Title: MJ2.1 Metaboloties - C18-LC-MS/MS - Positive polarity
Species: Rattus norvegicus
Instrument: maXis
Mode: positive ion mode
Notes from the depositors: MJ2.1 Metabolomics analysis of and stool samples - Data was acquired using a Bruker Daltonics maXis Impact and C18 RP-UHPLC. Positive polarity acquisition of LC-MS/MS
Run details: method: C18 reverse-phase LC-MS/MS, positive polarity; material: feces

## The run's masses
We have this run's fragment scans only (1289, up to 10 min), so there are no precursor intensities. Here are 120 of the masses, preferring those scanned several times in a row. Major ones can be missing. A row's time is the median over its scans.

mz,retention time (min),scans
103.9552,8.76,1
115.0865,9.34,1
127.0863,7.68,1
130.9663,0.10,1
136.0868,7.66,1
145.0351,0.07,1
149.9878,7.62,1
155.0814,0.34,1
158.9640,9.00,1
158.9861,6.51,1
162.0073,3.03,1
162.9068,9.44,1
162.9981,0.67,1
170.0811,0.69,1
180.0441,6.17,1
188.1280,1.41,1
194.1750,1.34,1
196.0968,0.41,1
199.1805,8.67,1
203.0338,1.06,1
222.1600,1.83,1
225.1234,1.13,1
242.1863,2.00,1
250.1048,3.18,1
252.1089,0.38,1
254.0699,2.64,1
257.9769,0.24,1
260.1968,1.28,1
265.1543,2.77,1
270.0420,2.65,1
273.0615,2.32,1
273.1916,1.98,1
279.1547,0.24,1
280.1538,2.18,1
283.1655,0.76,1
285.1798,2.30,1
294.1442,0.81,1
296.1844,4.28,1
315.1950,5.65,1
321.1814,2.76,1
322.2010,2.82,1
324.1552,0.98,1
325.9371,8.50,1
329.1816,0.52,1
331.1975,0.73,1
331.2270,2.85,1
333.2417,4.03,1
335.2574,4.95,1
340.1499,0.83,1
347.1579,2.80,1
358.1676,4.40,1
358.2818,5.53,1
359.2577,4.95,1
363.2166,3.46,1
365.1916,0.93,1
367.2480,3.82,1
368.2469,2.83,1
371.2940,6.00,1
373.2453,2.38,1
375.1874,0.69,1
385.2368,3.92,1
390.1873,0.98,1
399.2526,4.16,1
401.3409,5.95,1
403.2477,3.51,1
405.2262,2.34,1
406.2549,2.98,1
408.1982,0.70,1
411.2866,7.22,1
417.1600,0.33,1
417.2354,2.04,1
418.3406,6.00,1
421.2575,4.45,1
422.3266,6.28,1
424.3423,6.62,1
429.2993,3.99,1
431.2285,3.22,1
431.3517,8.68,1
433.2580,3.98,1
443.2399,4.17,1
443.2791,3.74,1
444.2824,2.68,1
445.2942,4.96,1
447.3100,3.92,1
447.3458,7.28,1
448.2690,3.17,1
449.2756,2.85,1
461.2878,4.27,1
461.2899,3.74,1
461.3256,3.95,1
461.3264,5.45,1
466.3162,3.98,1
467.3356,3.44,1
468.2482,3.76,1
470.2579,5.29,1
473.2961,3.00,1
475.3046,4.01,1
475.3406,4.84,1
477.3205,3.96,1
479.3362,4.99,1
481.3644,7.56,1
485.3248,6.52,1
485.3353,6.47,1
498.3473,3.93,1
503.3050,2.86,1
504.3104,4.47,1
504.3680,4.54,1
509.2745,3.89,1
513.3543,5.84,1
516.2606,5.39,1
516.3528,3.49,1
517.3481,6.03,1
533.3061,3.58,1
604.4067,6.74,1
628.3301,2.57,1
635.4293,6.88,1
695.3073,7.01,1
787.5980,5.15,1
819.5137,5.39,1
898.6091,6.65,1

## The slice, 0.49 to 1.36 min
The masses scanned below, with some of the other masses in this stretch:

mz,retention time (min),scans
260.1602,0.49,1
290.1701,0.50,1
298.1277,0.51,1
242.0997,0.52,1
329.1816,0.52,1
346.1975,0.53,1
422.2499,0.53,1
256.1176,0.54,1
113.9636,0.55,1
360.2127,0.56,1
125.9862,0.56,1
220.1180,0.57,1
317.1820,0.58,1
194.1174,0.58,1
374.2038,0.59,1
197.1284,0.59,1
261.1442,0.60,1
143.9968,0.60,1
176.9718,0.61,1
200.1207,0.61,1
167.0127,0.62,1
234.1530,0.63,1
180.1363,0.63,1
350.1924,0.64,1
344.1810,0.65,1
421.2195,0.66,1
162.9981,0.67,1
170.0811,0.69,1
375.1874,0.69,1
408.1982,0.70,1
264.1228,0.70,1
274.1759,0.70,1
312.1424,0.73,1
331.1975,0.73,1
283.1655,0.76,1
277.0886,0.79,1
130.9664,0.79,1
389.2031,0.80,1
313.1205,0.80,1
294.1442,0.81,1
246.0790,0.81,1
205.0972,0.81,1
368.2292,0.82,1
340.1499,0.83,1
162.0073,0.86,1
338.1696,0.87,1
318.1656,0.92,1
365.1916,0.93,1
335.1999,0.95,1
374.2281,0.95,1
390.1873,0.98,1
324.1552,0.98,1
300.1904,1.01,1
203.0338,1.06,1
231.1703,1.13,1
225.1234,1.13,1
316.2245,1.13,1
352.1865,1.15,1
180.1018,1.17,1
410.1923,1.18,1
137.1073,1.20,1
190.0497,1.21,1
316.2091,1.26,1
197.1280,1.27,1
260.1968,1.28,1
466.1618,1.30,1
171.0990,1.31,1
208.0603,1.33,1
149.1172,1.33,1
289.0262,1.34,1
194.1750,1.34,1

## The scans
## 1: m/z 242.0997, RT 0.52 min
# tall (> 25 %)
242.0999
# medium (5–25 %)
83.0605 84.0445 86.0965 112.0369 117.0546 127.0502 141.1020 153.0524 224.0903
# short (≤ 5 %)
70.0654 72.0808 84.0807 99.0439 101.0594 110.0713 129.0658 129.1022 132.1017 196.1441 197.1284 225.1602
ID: Ion formula C9H17NNaO5+; adduct and structure open.
Assigned peaks: m/z 70.0654 C4H8N+ (loss of C5H9NaO5) | m/z 72.0808 C4H10N+ (loss of C5H7NaO5) | m/z 84.0445 C4H6NO+ (loss of C5H11NaO4) | m/z 84.0807 C5H10N+ (loss of C4H7NaO5) | m/z 86.0965 C5H12N+ (loss of C4H5NaO5) | m/z 99.0439 C5H7O2+ (loss of C4H10NNaO3) | m/z 101.0594 C5H9O2+ (loss of C4H8NNaO3) | m/z 112.0369 C3H7NNaO2+ (loss of C6H10O3) | m/z 117.0546 C5H9O3+ (loss of C4H8NNaO2) | m/z 132.1017 C6H14NO2+ (loss of C3H3NaO3) | m/z 153.0524 C6H10NaO3+ (loss of C3H7NO2) | m/z 224.0903 C9H15NNaO4+ (loss of H2O) | m/z 242.0999 precursor

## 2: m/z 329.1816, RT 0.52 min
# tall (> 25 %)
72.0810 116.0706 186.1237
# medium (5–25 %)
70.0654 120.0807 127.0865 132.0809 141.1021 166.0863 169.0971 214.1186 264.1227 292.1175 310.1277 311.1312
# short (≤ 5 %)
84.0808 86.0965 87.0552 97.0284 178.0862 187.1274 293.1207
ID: [M+H]+ of C14H24N4O5; a weak lead is Asn-Val-Pro, CC(C)C(NC(=O)C(N)CC(N)=O)C(=O)N1CCCC1C(=O)O or something close to it.
Assigned peaks: m/z 70.0654 C4H8N+ | m/z 72.0810 C4H10N+ | m/z 87.0552 C3H7N2O+ | m/z 116.0706 C5H10NO2+ | m/z 120.0807 C8H10N+ | m/z 127.0865 C6H11N2O+ | m/z 132.0809 C9H10N+ (loss of C5H15N3O5) | m/z 141.1021 C7H13N2O+ (loss of C7H12N2O4) | m/z 166.0863 C9H12NO2+ (loss of C5H13N3O3) | m/z 169.0971 C8H13N2O2+ (loss of C6H12N2O3) | m/z 186.1237 C8H16N3O2+ (loss of C6H9NO3) | m/z 214.1186 C9H16N3O3+ (loss of C5H9NO2)

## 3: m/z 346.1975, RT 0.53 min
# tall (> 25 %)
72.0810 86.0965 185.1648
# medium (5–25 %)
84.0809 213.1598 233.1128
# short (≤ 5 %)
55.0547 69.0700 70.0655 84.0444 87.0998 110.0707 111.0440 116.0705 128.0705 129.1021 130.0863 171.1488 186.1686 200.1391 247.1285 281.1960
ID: C15H28N3O6+; most likely C15H27N3O6 as [M+H]+. No structure assigned.
Assigned peaks: m/z 70.0655 C4H8N+ | m/z 72.0810 C4H10N+ | m/z 84.0809 C5H10N+ | m/z 86.0965 C5H12N+ | m/z 129.1021 C6H13N2O+ | m/z 185.1648 C10H21N2O+ (loss of C5H7NO5) | m/z 213.1598 C11H21N2O2+ (loss of C4H7NO4) | m/z 233.1128 C9H17N2O5+ (loss of C6H11NO)
Candidates for C15H27N3O6 [M+H]+, with the chance of each: Val-Leu-Asp, CC(C)CC(NC(=O)C(N)C(C)C)C(=O)NC(CC(=O)O)C(=O)O, p=11% | Val-Ile-Asp, CCC(C)C(NC(=O)C(N)C(C)C)C(=O)NC(CC(=O)O)C(=O)O, p=5% | Leu-Val-Asp, CC(C)CC(N)C(=O)NC(C(=O)NC(CC(=O)O)C(=O)O)C(C)C, p=3% | something else, p=81%

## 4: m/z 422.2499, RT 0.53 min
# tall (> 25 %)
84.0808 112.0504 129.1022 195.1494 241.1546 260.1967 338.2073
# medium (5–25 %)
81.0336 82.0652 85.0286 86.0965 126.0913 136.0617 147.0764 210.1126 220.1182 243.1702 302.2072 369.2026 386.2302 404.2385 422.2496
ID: Tentative composition C18H36N3O8+. Likely class: Carboxylic acids and derivatives.
Assigned peaks: m/z 81.0336 C5H5O+ | m/z 82.0652 C5H8N+ | m/z 84.0808 C5H10N+ | m/z 85.0286 C4H5O2+ | m/z 86.0965 C5H12N+ | m/z 112.0504 C4H6N3O+ | m/z 126.0913 C7H12NO+ | m/z 129.1022 C6H13N2O+ | m/z 147.0764 C5H11N2O3+ | m/z 195.1494 C11H19N2O+ | m/z 210.1126 C11H16NO3+ | m/z 220.1182 C9H18NO5+ | m/z 241.1546 C12H21N2O3+ (loss of C6H15NO5) | m/z 243.1702 C12H23N2O3+ (loss of C6H13NO5) | m/z 260.1967 C12H26N3O3+ (loss of C6H10O5) | m/z 302.2072 C14H28N3O4+ (loss of C4H8O4) | m/z 338.2073 C17H28N3O4+ | m/z 369.2026 C18H29N2O6+ (loss of 2 H2O + NH3) | m/z 386.2302 C18H32N3O6+ (loss of 2 H2O) | m/z 404.2385 C18H34N3O7+ (loss of H2O) | m/z 422.2496 precursor

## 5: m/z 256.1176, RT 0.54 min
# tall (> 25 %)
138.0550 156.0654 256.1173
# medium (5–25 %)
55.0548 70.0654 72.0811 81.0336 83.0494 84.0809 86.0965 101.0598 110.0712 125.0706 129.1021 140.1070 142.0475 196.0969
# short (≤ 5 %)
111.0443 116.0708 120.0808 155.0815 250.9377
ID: Tentative composition C12H18NO5+. This ion alone may not settle the call.
Assigned peaks: m/z 55.0548 C4H7+ | m/z 70.0654 C4H8N+ (loss of C8H10O5) | m/z 72.0811 C4H10N+ (loss of C8H8O5) | m/z 81.0336 C5H5O+ (loss of C7H13NO4) | m/z 83.0494 C5H7O+ (loss of C7H11NO4) | m/z 84.0809 C5H10N+ (loss of C7H8O5) | m/z 86.0965 C5H12N+ (loss of C7H6O5) | m/z 101.0598 C5H9O2+ (loss of C7H9NO3) | m/z 111.0443 C6H7O2+ (loss of C6H11NO3) | m/z 116.0708 C5H10NO2+ (loss of C7H8O3) | m/z 120.0808 C8H10N+ (loss of C4H8O5) | m/z 138.0550 C7H8NO2+ (loss of C5H10O3) | m/z 140.1070 C8H14NO+ (loss of C4H4O4) | m/z 156.0654 C7H10NO3+ (loss of C5H8O2) | m/z 196.0969 C10H14NO3+ (loss of C2H4O2) | m/z 256.1173 precursor

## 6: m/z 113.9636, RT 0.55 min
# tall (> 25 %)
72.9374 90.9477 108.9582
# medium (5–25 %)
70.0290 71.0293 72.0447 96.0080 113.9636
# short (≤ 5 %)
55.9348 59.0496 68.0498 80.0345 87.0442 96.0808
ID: Probably not a sample metabolite as such: iron adduct ion, FeC2H4NO+.

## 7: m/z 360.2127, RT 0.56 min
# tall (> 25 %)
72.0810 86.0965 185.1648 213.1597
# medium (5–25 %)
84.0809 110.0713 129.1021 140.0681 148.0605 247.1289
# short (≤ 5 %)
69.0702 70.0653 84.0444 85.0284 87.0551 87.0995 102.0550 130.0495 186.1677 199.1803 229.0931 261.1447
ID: C16H30N3O6+; most likely C16H29N3O6 as [M+H]+. No structure assigned.
Assigned peaks: m/z 72.0810 C4H10N+ | m/z 84.0809 C5H10N+ | m/z 86.0965 C5H12N+ | m/z 110.0713 C5H8N3+ | m/z 129.1021 C6H13N2O+ | m/z 148.0605 C5H10NO4+ | m/z 185.1648 C10H21N2O+ (loss of C6H9NO5) | m/z 213.1597 C11H21N2O2+ (loss of C5H9NO4) | m/z 247.1289 C10H19N2O5+ (loss of C6H11NO)
Candidates for C16H29N3O6 [M+H]+, with the chance of each: Leu-Val-Glu, CC(C)CC(N)C(=O)NC(C(=O)NC(CCC(=O)O)C(=O)O)C(C)C, p=18% | Ile-Val-Glu, CCC(C)C(N)C(=O)NC(C(=O)NC(CCC(=O)O)C(=O)O)C(C)C, p=9% | Val-Leu-Glu, CC(C)CC(NC(=O)C(N)C(C)C)C(=O)NC(CCC(=O)O)C(=O)O, p=4% | something else, p=69%

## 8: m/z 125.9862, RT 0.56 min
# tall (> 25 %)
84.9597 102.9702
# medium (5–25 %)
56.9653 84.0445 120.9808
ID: Probably not a sample metabolite as such: calcium adduct ion, CaC3H4NO2+.

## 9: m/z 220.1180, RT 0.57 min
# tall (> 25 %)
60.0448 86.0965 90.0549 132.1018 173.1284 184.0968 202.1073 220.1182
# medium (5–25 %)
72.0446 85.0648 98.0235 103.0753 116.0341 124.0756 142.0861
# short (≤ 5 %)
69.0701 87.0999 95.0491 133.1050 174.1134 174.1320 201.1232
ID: Formula C9H17NO5, ion [M+H]+. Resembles pantothenic acid (CC(C)(CO)C(O)C(=O)NCCC(=O)O) but not peak for peak; possibly an isomer.
Assigned peaks: m/z 69.0701 C5H9+ (loss of C4H9NO5) | m/z 72.0446 C3H6NO+ (loss of C6H12O4) | m/z 85.0648 C5H9O+ (loss of C4H9NO4) | m/z 86.0965 C5H12N+ (loss of C4H6O5) | m/z 90.0549 C3H8NO2+ (loss of C6H10O3) | m/z 95.0491 C6H7O+ | m/z 98.0235 C4H4NO2+ | m/z 103.0753 C5H11O2+ (loss of C4H7NO3) | m/z 116.0341 C4H6NO3+ (loss of C5H12O2) | m/z 124.0756 C7H10NO+ | m/z 142.0861 C7H12NO2+ (loss of C2H6O3) | m/z 184.0968 C9H14NO3+ (loss of 2 H2O) | m/z 202.1073 C9H16NO4+ (loss of H2O) | m/z 220.1182 precursor

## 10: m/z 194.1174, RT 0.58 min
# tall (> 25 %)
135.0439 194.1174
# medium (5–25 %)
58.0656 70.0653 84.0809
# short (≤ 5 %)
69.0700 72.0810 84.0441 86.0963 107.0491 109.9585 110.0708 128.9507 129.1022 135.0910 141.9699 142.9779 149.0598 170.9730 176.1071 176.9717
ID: Tentatively (4-carboxyphenyl)methyl-trimethylazanium, C[N+](C)(C)Cc1ccc(C(=O)O)cc1 (C11H16NO2, [M]+).
Assigned peaks: m/z 58.0656 C3H8N+ (loss of C8H8O2) | m/z 70.0653 C4H8N+ (loss of C7H8O2) | m/z 84.0809 C5H10N+ (loss of C6H6O2) | m/z 86.0963 C5H12N+ (loss of C6H4O2) | m/z 135.0439 C8H7O2+ (loss of C3H9N) | m/z 194.1174 precursor
Candidates for C11H16NO2 [M]+, with the chance of each: (4-carboxyphenyl)methyl-trimethylazanium, C[N+](C)(C)Cc1ccc(C(=O)O)cc1, p=54% | (3-carboxyphenyl)methyl-trimethylazanium, C[N+](C)(C)Cc1cccc(C(=O)O)c1, p=6% | something else, p=40%

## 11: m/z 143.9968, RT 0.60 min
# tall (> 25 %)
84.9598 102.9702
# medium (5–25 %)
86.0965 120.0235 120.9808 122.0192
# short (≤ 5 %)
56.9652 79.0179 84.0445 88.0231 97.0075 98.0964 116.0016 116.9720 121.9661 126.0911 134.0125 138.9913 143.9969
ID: Reads as inorganic or metal-containing ion.

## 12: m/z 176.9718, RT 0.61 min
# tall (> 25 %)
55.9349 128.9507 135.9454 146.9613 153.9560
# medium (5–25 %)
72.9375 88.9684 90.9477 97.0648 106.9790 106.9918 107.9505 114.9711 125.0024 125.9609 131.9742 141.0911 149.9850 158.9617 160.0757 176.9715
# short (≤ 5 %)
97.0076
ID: Reads as inorganic or metal-containing ion.

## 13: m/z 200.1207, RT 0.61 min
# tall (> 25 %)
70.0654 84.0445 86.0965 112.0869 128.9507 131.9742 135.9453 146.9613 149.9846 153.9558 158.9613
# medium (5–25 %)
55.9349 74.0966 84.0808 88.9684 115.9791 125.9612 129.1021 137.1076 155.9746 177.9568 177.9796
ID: Fragments with one fitting formula: 137.1076 C8H13N2+, 112.0869 C5H10N3+, 86.0965 C5H12N+, 84.0808 C5H10N+, 74.0966 C4H12N+, 70.0654 C4H8N+. Possible markers: 86.0965 (leucine or isoleucine immonium), 70.0654 (proline immonium). Formula: undetermined. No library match.

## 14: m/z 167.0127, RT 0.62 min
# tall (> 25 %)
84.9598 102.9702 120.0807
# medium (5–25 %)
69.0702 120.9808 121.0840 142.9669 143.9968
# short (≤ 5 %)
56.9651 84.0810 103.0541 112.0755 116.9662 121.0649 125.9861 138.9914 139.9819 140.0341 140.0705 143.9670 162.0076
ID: Probably not a sample metabolite as such: calcium adduct ion, CaC5H7N2O2+.

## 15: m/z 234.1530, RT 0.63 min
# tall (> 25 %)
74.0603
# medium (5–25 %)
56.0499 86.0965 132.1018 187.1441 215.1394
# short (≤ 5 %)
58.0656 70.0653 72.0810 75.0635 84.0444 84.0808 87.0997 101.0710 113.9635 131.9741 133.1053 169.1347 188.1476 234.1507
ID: [M+H]+ of C10H20N2O4; a weak lead is Ile-Thr, CCC(C)C(N)C(=O)NC(C(=O)O)C(C)O or something close to it. Likely class: Carboxylic acids and derivatives. The selected precursor is its M+1 isotope peak.

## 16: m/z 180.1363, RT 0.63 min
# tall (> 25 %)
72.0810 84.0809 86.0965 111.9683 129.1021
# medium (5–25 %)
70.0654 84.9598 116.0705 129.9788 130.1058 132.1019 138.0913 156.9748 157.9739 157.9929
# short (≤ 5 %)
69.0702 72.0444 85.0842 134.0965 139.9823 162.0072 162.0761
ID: Tentative composition C11H18NO+.
Assigned peaks: m/z 70.0654 C4H8N+ (loss of C7H10O) | m/z 72.0810 C4H10N+ (loss of C7H8O) | m/z 84.0809 C5H10N+ (loss of C6H8O) | m/z 86.0965 C5H12N+ (loss of C6H6O) | m/z 138.0913 C8H12NO+ (loss of C3H6)

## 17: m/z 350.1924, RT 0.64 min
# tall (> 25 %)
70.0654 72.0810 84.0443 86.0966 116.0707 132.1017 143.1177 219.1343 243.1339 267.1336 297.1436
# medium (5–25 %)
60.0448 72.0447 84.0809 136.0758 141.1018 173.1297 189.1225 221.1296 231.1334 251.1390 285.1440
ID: Tentative composition C14H28N3O7+. This ion alone may not settle the call.
Assigned peaks: m/z 60.0448 C2H6NO+ | m/z 70.0654 C4H8N+ | m/z 72.0447 C3H6NO+ | m/z 72.0810 C4H10N+ | m/z 84.0443 C4H6NO+ | m/z 84.0809 C5H10N+ | m/z 86.0966 C5H12N+ | m/z 116.0707 C5H10NO2+ | m/z 132.1017 C6H14NO2+ | m/z 136.0758 C8H10NO+ | m/z 141.1018 C7H13N2O+ | m/z 143.1177 C7H15N2O+ | m/z 189.1225 C8H17N2O3+ (loss of C6H11NO4) | m/z 219.1343 C9H19N2O4+ (loss of C5H9NO3) | m/z 231.1334 C10H19N2O4+ (loss of C4H9NO3) | m/z 243.1339 C11H19N2O4+ (loss of C3H9NO3) | m/z 251.1390 C13H19N2O3+ | m/z 267.1336 C13H19N2O4+ | m/z 285.1440 C13H21N2O5+ | m/z 297.1436 C14H21N2O5+ (loss of 2 H2O + NH3)

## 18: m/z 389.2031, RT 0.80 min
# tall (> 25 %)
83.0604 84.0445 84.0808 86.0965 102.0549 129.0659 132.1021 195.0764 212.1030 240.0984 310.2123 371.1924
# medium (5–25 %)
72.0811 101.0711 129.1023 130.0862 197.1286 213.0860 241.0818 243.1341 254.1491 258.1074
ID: C16H29N4O7+; most likely C16H28N4O7 as [M+H]+. No structure assigned.
Assigned peaks: m/z 72.0811 C4H10N+ | m/z 83.0604 C4H7N2+ | m/z 84.0445 C4H6NO+ | m/z 84.0808 C5H10N+ | m/z 86.0965 C5H12N+ | m/z 101.0711 C4H9N2O+ | m/z 102.0549 C4H8NO2+ | m/z 129.0659 C5H9N2O2+ | m/z 129.1023 C6H13N2O+ | m/z 130.0862 C6H12NO2+ | m/z 132.1021 C6H14NO2+ | m/z 195.0764 C9H11N2O3+ (loss of C7H18N2O4) | m/z 197.1286 C10H17N2O2+ (loss of C6H12N2O5) | m/z 212.1030 C9H14N3O3+ (loss of C7H15NO4) | m/z 213.0860 C9H13N2O4+ (loss of C7H16N2O3) | m/z 240.0984 C10H14N3O4+ (loss of C6H15NO3) | m/z 241.0818 C10H13N2O5+ (loss of C6H16N2O2) | m/z 243.1341 C11H19N2O4+ (loss of C5H10N2O3) | m/z 254.1491 C12H20N3O3+ (loss of C4H9NO4) | m/z 258.1074 C10H16N3O5+ (loss of C6H13NO2) | m/z 371.1924 C16H27N4O6+ (loss of H2O)
Candidates for C16H28N4O7 [M+H]+, with the chance of each: Gln-Glu-Leu, CC(C)CC(NC(=O)C(CCC(=O)O)NC(=O)C(N)CCC(N)=O)C(=O)O, p=34% | Gln-Glu-Ile, CCC(C)C(NC(=O)C(CCC(=O)O)NC(=O)C(N)CCC(N)=O)C(=O)O, p=9% | Glu-Gln-Leu, CC(C)CC(NC(=O)C(CCC(N)=O)NC(=O)C(N)CCC(=O)O)C(=O)O, p=8% | something else, p=49%

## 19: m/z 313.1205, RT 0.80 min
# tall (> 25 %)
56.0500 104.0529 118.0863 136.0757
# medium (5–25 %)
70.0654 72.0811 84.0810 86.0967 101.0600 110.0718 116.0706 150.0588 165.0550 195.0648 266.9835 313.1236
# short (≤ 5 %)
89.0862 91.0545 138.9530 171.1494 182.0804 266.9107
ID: C14H21N2O4S+; most likely C14H20N2O4S as [M+H]+. No structure assigned. Likely class: Carboxylic acids and derivatives.
Assigned peaks: m/z 56.0500 C3H6N+ | m/z 70.0654 C4H8N+ | m/z 72.0811 C4H10N+ | m/z 84.0810 C5H10N+ | m/z 86.0967 C5H12N+ | m/z 91.0545 C7H7+ | m/z 101.0600 C5H9O2+ | m/z 104.0529 C4H10NS+ | m/z 116.0706 C5H10NO2+ (loss of C9H11NO2S) | m/z 118.0863 C5H12NO2+ (loss of C9H9NO2S) | m/z 136.0757 C8H10NO+ (loss of C6H11NO3S) | m/z 150.0588 C5H12NO2S+ (loss of C9H9NO2) | m/z 165.0550 C9H9O3+ (loss of C5H12N2OS) | m/z 182.0804 C9H12NO3+ (loss of C5H9NOS) | m/z 195.0648 C10H11O4+ (loss of C4H10N2S) | m/z 313.1236 precursor
Candidates for C14H20N2O4S [M+H]+, with the chance of each: Tyr-Met, CSCCC(NC(=O)C(N)Cc1ccc(O)cc1)C(=O)O, p=9% | Methionyl-tyrosine, CSCCC(N)C(=O)NC(Cc1ccc(O)cc1)C(=O)O, p=9% | something else, p=82%

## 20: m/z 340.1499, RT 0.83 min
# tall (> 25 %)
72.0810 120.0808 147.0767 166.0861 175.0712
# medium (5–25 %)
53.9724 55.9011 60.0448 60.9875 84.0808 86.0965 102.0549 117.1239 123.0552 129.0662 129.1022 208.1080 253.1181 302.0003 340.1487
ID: [M+H]+ of C15H21N3O6; a weak lead is Ser-Ser-Phe, NC(CO)C(=O)NC(CO)C(=O)NC(Cc1ccccc1)C(=O)O or something close to it. Likely class: Polypeptides.
Assigned peaks: m/z 60.0448 C2H6NO+ | m/z 72.0810 C4H10N+ | m/z 84.0808 C5H10N+ | m/z 86.0965 C5H12N+ | m/z 102.0549 C4H8NO2+ | m/z 120.0808 C8H10N+ | m/z 123.0552 C6H7N2O+ | m/z 129.0662 C5H9N2O2+ | m/z 129.1022 C6H13N2O+ | m/z 147.0767 C5H11N2O3+ (loss of C10H11NO3) | m/z 166.0861 C9H12NO2+ (loss of C6H10N2O4) | m/z 175.0712 C6H11N2O4+ (loss of C9H11NO2) | m/z 208.1080 C10H14N3O2+ (loss of C5H8O4) | m/z 253.1181 C12H17N2O4+ (loss of C3H5NO2) | m/z 340.1487 precursor

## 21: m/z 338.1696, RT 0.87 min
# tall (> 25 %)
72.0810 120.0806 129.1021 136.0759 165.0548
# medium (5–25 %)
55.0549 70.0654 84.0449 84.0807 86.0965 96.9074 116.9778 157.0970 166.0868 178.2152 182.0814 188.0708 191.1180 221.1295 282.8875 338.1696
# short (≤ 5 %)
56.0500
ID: C16H24N3O5+; most likely C16H23N3O5 as [M+H]+. No structure assigned.
Assigned peaks: m/z 55.0549 C4H7+ | m/z 56.0500 C3H6N+ | m/z 70.0654 C4H8N+ | m/z 72.0810 C4H10N+ | m/z 84.0449 C4H6NO+ | m/z 84.0807 C5H10N+ | m/z 86.0965 C5H12N+ | m/z 120.0806 C8H10N+ | m/z 129.1021 C6H13N2O+ | m/z 136.0759 C8H10NO+ | m/z 157.0970 C7H13N2O2+ (loss of C9H11NO3) | m/z 165.0548 C9H9O3+ (loss of C7H15N3O2) | m/z 166.0868 C9H12NO2+ (loss of C7H12N2O3) | m/z 182.0814 C9H12NO3+ (loss of C7H12N2O2) | m/z 188.0708 C11H10NO2+ (loss of C5H14N2O3) | m/z 191.1180 C11H15N2O+ (loss of C5H9NO4) | m/z 221.1295 C12H17N2O2+ (loss of C4H7NO3) | m/z 338.1696 precursor
Candidates for C16H23N3O5 [M+H]+, with the chance of each: Gly-Val-Tyr, CC(C)C(NC(=O)CN)C(=O)NC(Cc1ccc(O)cc1)C(=O)O, p=19% | Val-Gly-Tyr, CC(C)C(N)C(=O)NCC(=O)NC(Cc1ccc(O)cc1)C(=O)O, p=4% | something else, p=77%

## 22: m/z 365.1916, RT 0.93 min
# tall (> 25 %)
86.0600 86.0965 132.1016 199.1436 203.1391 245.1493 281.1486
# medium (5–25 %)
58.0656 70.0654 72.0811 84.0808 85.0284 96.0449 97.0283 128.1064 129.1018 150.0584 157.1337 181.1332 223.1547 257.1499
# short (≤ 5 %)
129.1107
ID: C15H29N2O8+; most likely C15H28N2O8 as [M+H]+. No structure assigned. Likely class: Carboxylic acids and derivatives.
Assigned peaks: m/z 58.0656 C3H8N+ | m/z 70.0654 C4H8N+ | m/z 72.0811 C4H10N+ | m/z 84.0808 C5H10N+ | m/z 85.0284 C4H5O2+ | m/z 86.0600 C4H8NO+ | m/z 86.0965 C5H12N+ | m/z 96.0449 C5H6NO+ | m/z 97.0283 C5H5O2+ | m/z 128.1064 C7H14NO+ | m/z 129.1018 C6H13N2O+ | m/z 132.1016 C6H14NO2+ | m/z 157.1337 C8H17N2O+ | m/z 181.1332 C10H17N2O+ (loss of C5H12O7) | m/z 199.1436 C10H19N2O2+ (loss of C5H10O6) | m/z 203.1391 C9H19N2O3+ (loss of C6H10O5) | m/z 223.1547 C10H23O5+ (loss of C5H6N2O3) | m/z 245.1493 C11H21N2O4+ (loss of C4H8O4) | m/z 257.1499 C12H21N2O4+ (loss of C3H8O4) | m/z 281.1486 C14H21N2O4+

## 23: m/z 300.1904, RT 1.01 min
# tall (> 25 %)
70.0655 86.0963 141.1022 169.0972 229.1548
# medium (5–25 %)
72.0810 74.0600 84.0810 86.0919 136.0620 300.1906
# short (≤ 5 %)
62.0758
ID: C14H26N3O4+; most likely C14H25N3O4 as [M+H]+. No structure assigned.
Assigned peaks: m/z 70.0655 C4H8N+ | m/z 72.0810 C4H10N+ | m/z 74.0600 C3H8NO+ | m/z 84.0810 C5H10N+ | m/z 86.0963 C5H12N+ | m/z 141.1022 C7H13N2O+ (loss of C7H13NO3) | m/z 169.0972 C8H13N2O2+ (loss of C6H13NO2) | m/z 229.1548 C11H21N2O3+ (loss of C3H5NO) | m/z 300.1906 precursor
Candidates for C14H25N3O4 [M+H]+, with the chance of each: Ala-Pro-Ile, CCC(C)C(NC(=O)C1CCCN1C(=O)C(C)N)C(=O)O, p=48% | Ala-Pro-Leu, CC(C)CC(NC(=O)C1CCCN1C(=O)C(C)N)C(=O)O, p=12% | something else, p=40%

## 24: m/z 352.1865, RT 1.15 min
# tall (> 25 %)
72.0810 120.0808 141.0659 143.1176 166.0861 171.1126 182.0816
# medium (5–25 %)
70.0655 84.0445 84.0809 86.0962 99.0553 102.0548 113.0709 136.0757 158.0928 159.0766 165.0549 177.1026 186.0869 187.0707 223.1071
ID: C17H26N3O5+; most likely C17H25N3O5 as [M+H]+. No structure assigned.
Assigned peaks: m/z 70.0655 C4H8N+ | m/z 72.0810 C4H10N+ | m/z 84.0445 C4H6NO+ | m/z 84.0809 C5H10N+ | m/z 86.0962 C5H12N+ | m/z 99.0553 C4H7N2O+ | m/z 102.0548 C4H8NO2+ | m/z 113.0709 C5H9N2O+ | m/z 120.0808 C8H10N+ | m/z 136.0757 C8H10NO+ | m/z 141.0659 C6H9N2O2+ | m/z 143.1176 C7H15N2O+ | m/z 158.0928 C6H12N3O2+ (loss of C11H14O3) | m/z 159.0766 C6H11N2O3+ (loss of C11H15NO2) | m/z 165.0549 C9H9O3+ (loss of C8H17N3O2) | m/z 166.0861 C9H12NO2+ (loss of C8H14N2O3) | m/z 171.1126 C8H15N2O2+ (loss of C9H11NO3) | m/z 177.1026 C10H13N2O+ (loss of C7H13NO4) | m/z 182.0816 C9H12NO3+ (loss of C8H14N2O2) | m/z 186.0869 C7H12N3O3+ (loss of C10H14O2) | m/z 187.0707 C7H11N2O4+ (loss of C10H15NO) | m/z 223.1071 C11H15N2O3+ (loss of C6H11NO2)
Candidates for C17H25N3O5 [M+H]+, with the chance of each: Ala-Val-Tyr, CC(N)C(=O)NC(C(=O)NC(Cc1ccc(O)cc1)C(=O)O)C(C)C, p=51% | Val-Ala-Tyr, CC(NC(=O)C(N)C(C)C)C(=O)NC(Cc1ccc(O)cc1)C(=O)O, p=10% | Gly-Leu-Tyr, CC(C)CC(NC(=O)CN)C(=O)NC(Cc1ccc(O)cc1)C(=O)O, p=8% | something else, p=31%

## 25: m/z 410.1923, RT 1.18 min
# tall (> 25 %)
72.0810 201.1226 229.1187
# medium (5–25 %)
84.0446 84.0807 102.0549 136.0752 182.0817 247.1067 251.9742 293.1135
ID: C19H28N3O7+; most likely C19H27N3O7 as [M+H]+. No structure assigned.
Assigned peaks: m/z 72.0810 C4H10N+ | m/z 84.0446 C4H6NO+ | m/z 84.0807 C5H10N+ | m/z 102.0549 C4H8NO2+ | m/z 136.0752 C8H10NO+ | m/z 182.0817 C9H12NO3+ | m/z 201.1226 C9H17N2O3+ | m/z 229.1187 C10H17N2O4+ (loss of C9H11NO3) | m/z 247.1067 C13H15N2O3+ (loss of C6H13NO4) | m/z 293.1135 C14H17N2O5+ (loss of C5H11NO2)
Candidates for C19H27N3O7 [M+H]+, with the chance of each: Val-Glu-Tyr, CC(C)C(N)C(=O)NC(CCC(=O)O)C(=O)NC(Cc1ccc(O)cc1)C(=O)O, p=44% | Glu-Val-Tyr, CC(C)C(NC(=O)C(N)CCC(=O)O)C(=O)NC(Cc1ccc(O)cc1)C(=O)O, p=5% | something else, p=51%

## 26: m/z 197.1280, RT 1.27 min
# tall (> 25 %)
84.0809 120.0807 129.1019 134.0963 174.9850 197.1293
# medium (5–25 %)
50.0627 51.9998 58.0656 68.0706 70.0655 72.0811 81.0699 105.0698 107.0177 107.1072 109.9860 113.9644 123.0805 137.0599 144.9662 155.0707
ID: Ion formula C10H17N2O2+; adduct and structure open.
Assigned peaks: m/z 58.0656 C3H8N+ (loss of C7H9NO2) | m/z 70.0655 C4H8N+ (loss of C6H9NO2) | m/z 72.0811 C4H10N+ (loss of C6H7NO2) | m/z 81.0699 C6H9+ (loss of C4H8N2O2) | m/z 84.0809 C5H10N+ (loss of C5H7NO2) | m/z 105.0698 C8H9+ (loss of C2H8N2O2) | m/z 120.0807 C8H10N+ (loss of C2H7NO2) | m/z 123.0805 C8H11O+ (loss of C2H6N2O) | m/z 129.1019 C6H13N2O+ (loss of C4H4O) | m/z 134.0963 C9H12N+ (loss of CH5NO2) | m/z 137.0599 C8H9O2+ (loss of C2H8N2) | m/z 197.1293 precursor

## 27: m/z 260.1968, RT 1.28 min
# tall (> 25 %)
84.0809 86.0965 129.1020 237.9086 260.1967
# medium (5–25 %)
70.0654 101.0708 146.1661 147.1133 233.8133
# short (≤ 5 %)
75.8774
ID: C12H26N3O3+; most likely C12H25N3O3 as [M+H]+. No structure assigned.
Assigned peaks: m/z 70.0654 C4H8N+ (loss of C8H18N2O3) | m/z 84.0809 C5H10N+ (loss of C7H16N2O3) | m/z 86.0965 C5H12N+ (loss of C7H14N2O3) | m/z 101.0708 C4H9N2O+ (loss of C8H17NO2) | m/z 129.1020 C6H13N2O+ (loss of C6H13NO2) | m/z 146.1661 C7H20N3+ (loss of C5H6O3) | m/z 147.1133 C6H15N2O2+ (loss of C6H11NO) | m/z 260.1967 precursor

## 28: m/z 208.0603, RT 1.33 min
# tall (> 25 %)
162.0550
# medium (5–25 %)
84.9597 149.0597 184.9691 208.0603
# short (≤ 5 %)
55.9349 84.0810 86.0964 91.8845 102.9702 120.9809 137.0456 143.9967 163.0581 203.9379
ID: C10H10NO4+; most likely C10H9NO4 as [M+H]+. No structure assigned.
Assigned peaks: m/z 149.0597 C9H9O2+ (loss of CHNO2) | m/z 162.0550 C9H8NO2+ (loss of CH2O2) | m/z 208.0603 precursor

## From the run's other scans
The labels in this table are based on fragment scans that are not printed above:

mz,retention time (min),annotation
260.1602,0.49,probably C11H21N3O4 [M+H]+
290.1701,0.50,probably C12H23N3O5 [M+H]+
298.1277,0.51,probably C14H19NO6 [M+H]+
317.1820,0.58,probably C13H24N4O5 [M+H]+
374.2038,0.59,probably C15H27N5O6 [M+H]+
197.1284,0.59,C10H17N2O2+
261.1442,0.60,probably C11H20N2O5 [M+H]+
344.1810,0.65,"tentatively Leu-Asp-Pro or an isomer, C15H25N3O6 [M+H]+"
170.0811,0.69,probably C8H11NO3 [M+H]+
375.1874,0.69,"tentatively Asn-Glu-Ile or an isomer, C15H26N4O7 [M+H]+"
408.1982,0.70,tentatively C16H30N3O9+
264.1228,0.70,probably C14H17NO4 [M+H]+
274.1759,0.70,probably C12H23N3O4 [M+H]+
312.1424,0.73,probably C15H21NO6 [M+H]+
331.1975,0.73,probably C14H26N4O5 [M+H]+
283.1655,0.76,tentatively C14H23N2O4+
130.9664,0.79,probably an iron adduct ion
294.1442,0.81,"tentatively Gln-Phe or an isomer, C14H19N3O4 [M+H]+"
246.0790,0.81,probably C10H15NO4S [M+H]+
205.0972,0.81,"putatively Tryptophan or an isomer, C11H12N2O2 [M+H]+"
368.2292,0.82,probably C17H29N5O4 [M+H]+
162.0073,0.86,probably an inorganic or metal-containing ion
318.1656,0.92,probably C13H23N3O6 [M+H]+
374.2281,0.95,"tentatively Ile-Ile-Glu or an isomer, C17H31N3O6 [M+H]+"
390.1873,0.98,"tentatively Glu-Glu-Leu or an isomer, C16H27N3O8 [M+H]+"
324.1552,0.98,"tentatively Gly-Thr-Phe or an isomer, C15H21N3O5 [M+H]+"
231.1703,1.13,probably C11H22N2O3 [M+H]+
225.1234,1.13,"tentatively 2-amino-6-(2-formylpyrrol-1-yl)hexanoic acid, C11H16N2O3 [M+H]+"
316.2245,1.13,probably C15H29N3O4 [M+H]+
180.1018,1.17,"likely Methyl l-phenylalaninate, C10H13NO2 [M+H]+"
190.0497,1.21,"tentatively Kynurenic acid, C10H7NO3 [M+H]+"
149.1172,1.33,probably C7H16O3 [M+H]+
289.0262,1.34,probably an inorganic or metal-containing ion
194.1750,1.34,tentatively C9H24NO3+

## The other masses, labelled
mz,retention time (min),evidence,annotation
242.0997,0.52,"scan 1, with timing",probably [M+Na]+ of the molecule that gives 220.1180 (tentatively pantothenic acid or an isomer)
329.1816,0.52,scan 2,"tentatively Asn-Val-Pro or an isomer, C14H24N4O5 [M+H]+"
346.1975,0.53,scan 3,probably C15H27N3O6 [M+H]+
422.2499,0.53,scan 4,tentatively C18H36N3O8+
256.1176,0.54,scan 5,tentatively C12H18NO5+
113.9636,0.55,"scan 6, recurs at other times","probably an iron adduct ion (perhaps background, or a peak's tail)"
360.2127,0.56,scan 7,probably C16H29N3O6 [M+H]+
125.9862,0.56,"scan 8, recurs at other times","probably a calcium adduct ion (perhaps background, or a peak's tail)"
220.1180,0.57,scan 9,"tentatively pantothenic acid or an isomer, C9H17NO5 [M+H]+"
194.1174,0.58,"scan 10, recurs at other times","tentatively (4-carboxyphenyl)methyl-trimethylazanium, C11H16NO2 [M]+, usually a lab contaminant (perhaps background, or a peak's tail)"
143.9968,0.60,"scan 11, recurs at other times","probably an inorganic or metal-containing ion (perhaps background, or a peak's tail)"
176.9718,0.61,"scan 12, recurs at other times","probably an inorganic or metal-containing ion (perhaps background, or a peak's tail)"
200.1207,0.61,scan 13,unknown
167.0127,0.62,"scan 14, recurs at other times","probably a calcium adduct ion (perhaps background, or a peak's tail)"
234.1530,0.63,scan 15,perhaps an isotope peak of C10H21N2O4+
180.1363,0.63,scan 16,tentatively C11H18NO+
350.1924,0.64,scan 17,tentatively C14H28N3O7+
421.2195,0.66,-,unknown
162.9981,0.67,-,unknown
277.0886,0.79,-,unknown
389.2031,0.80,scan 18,probably C16H28N4O7 [M+H]+
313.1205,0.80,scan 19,probably C14H20N2O4S [M+H]+
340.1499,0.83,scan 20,"tentatively Ser-Ser-Phe or an isomer, C15H21N3O6 [M+H]+"
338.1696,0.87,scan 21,probably C16H23N3O5 [M+H]+
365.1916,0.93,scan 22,probably C15H28N2O8 [M+H]+
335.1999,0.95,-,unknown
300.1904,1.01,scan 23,probably C14H25N3O4 [M+H]+
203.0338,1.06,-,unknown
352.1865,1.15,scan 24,probably C17H25N3O5 [M+H]+
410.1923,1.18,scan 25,probably C19H27N3O7 [M+H]+
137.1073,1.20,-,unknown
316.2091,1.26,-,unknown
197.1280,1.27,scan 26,C10H17N2O2+
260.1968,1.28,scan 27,probably C12H25N3O3 [M+H]+
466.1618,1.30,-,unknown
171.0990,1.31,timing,probably [M+Na]+ of the molecule that gives 149.1172 (C7H16O3)
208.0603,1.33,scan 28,probably C10H9NO4 [M+H]+

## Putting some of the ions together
- At 0.57 min, 2 masses probably come from one molecule, tentatively pantothenic acid or an isomer (C9H17NO5): 220.1180 [M+H]+ and 242.0997 [M+Na]+.
- At 1.33 min, 2 masses probably come from one molecule, C7H16O3: 149.1172 [M+H]+ and 171.0990 [M+Na]+.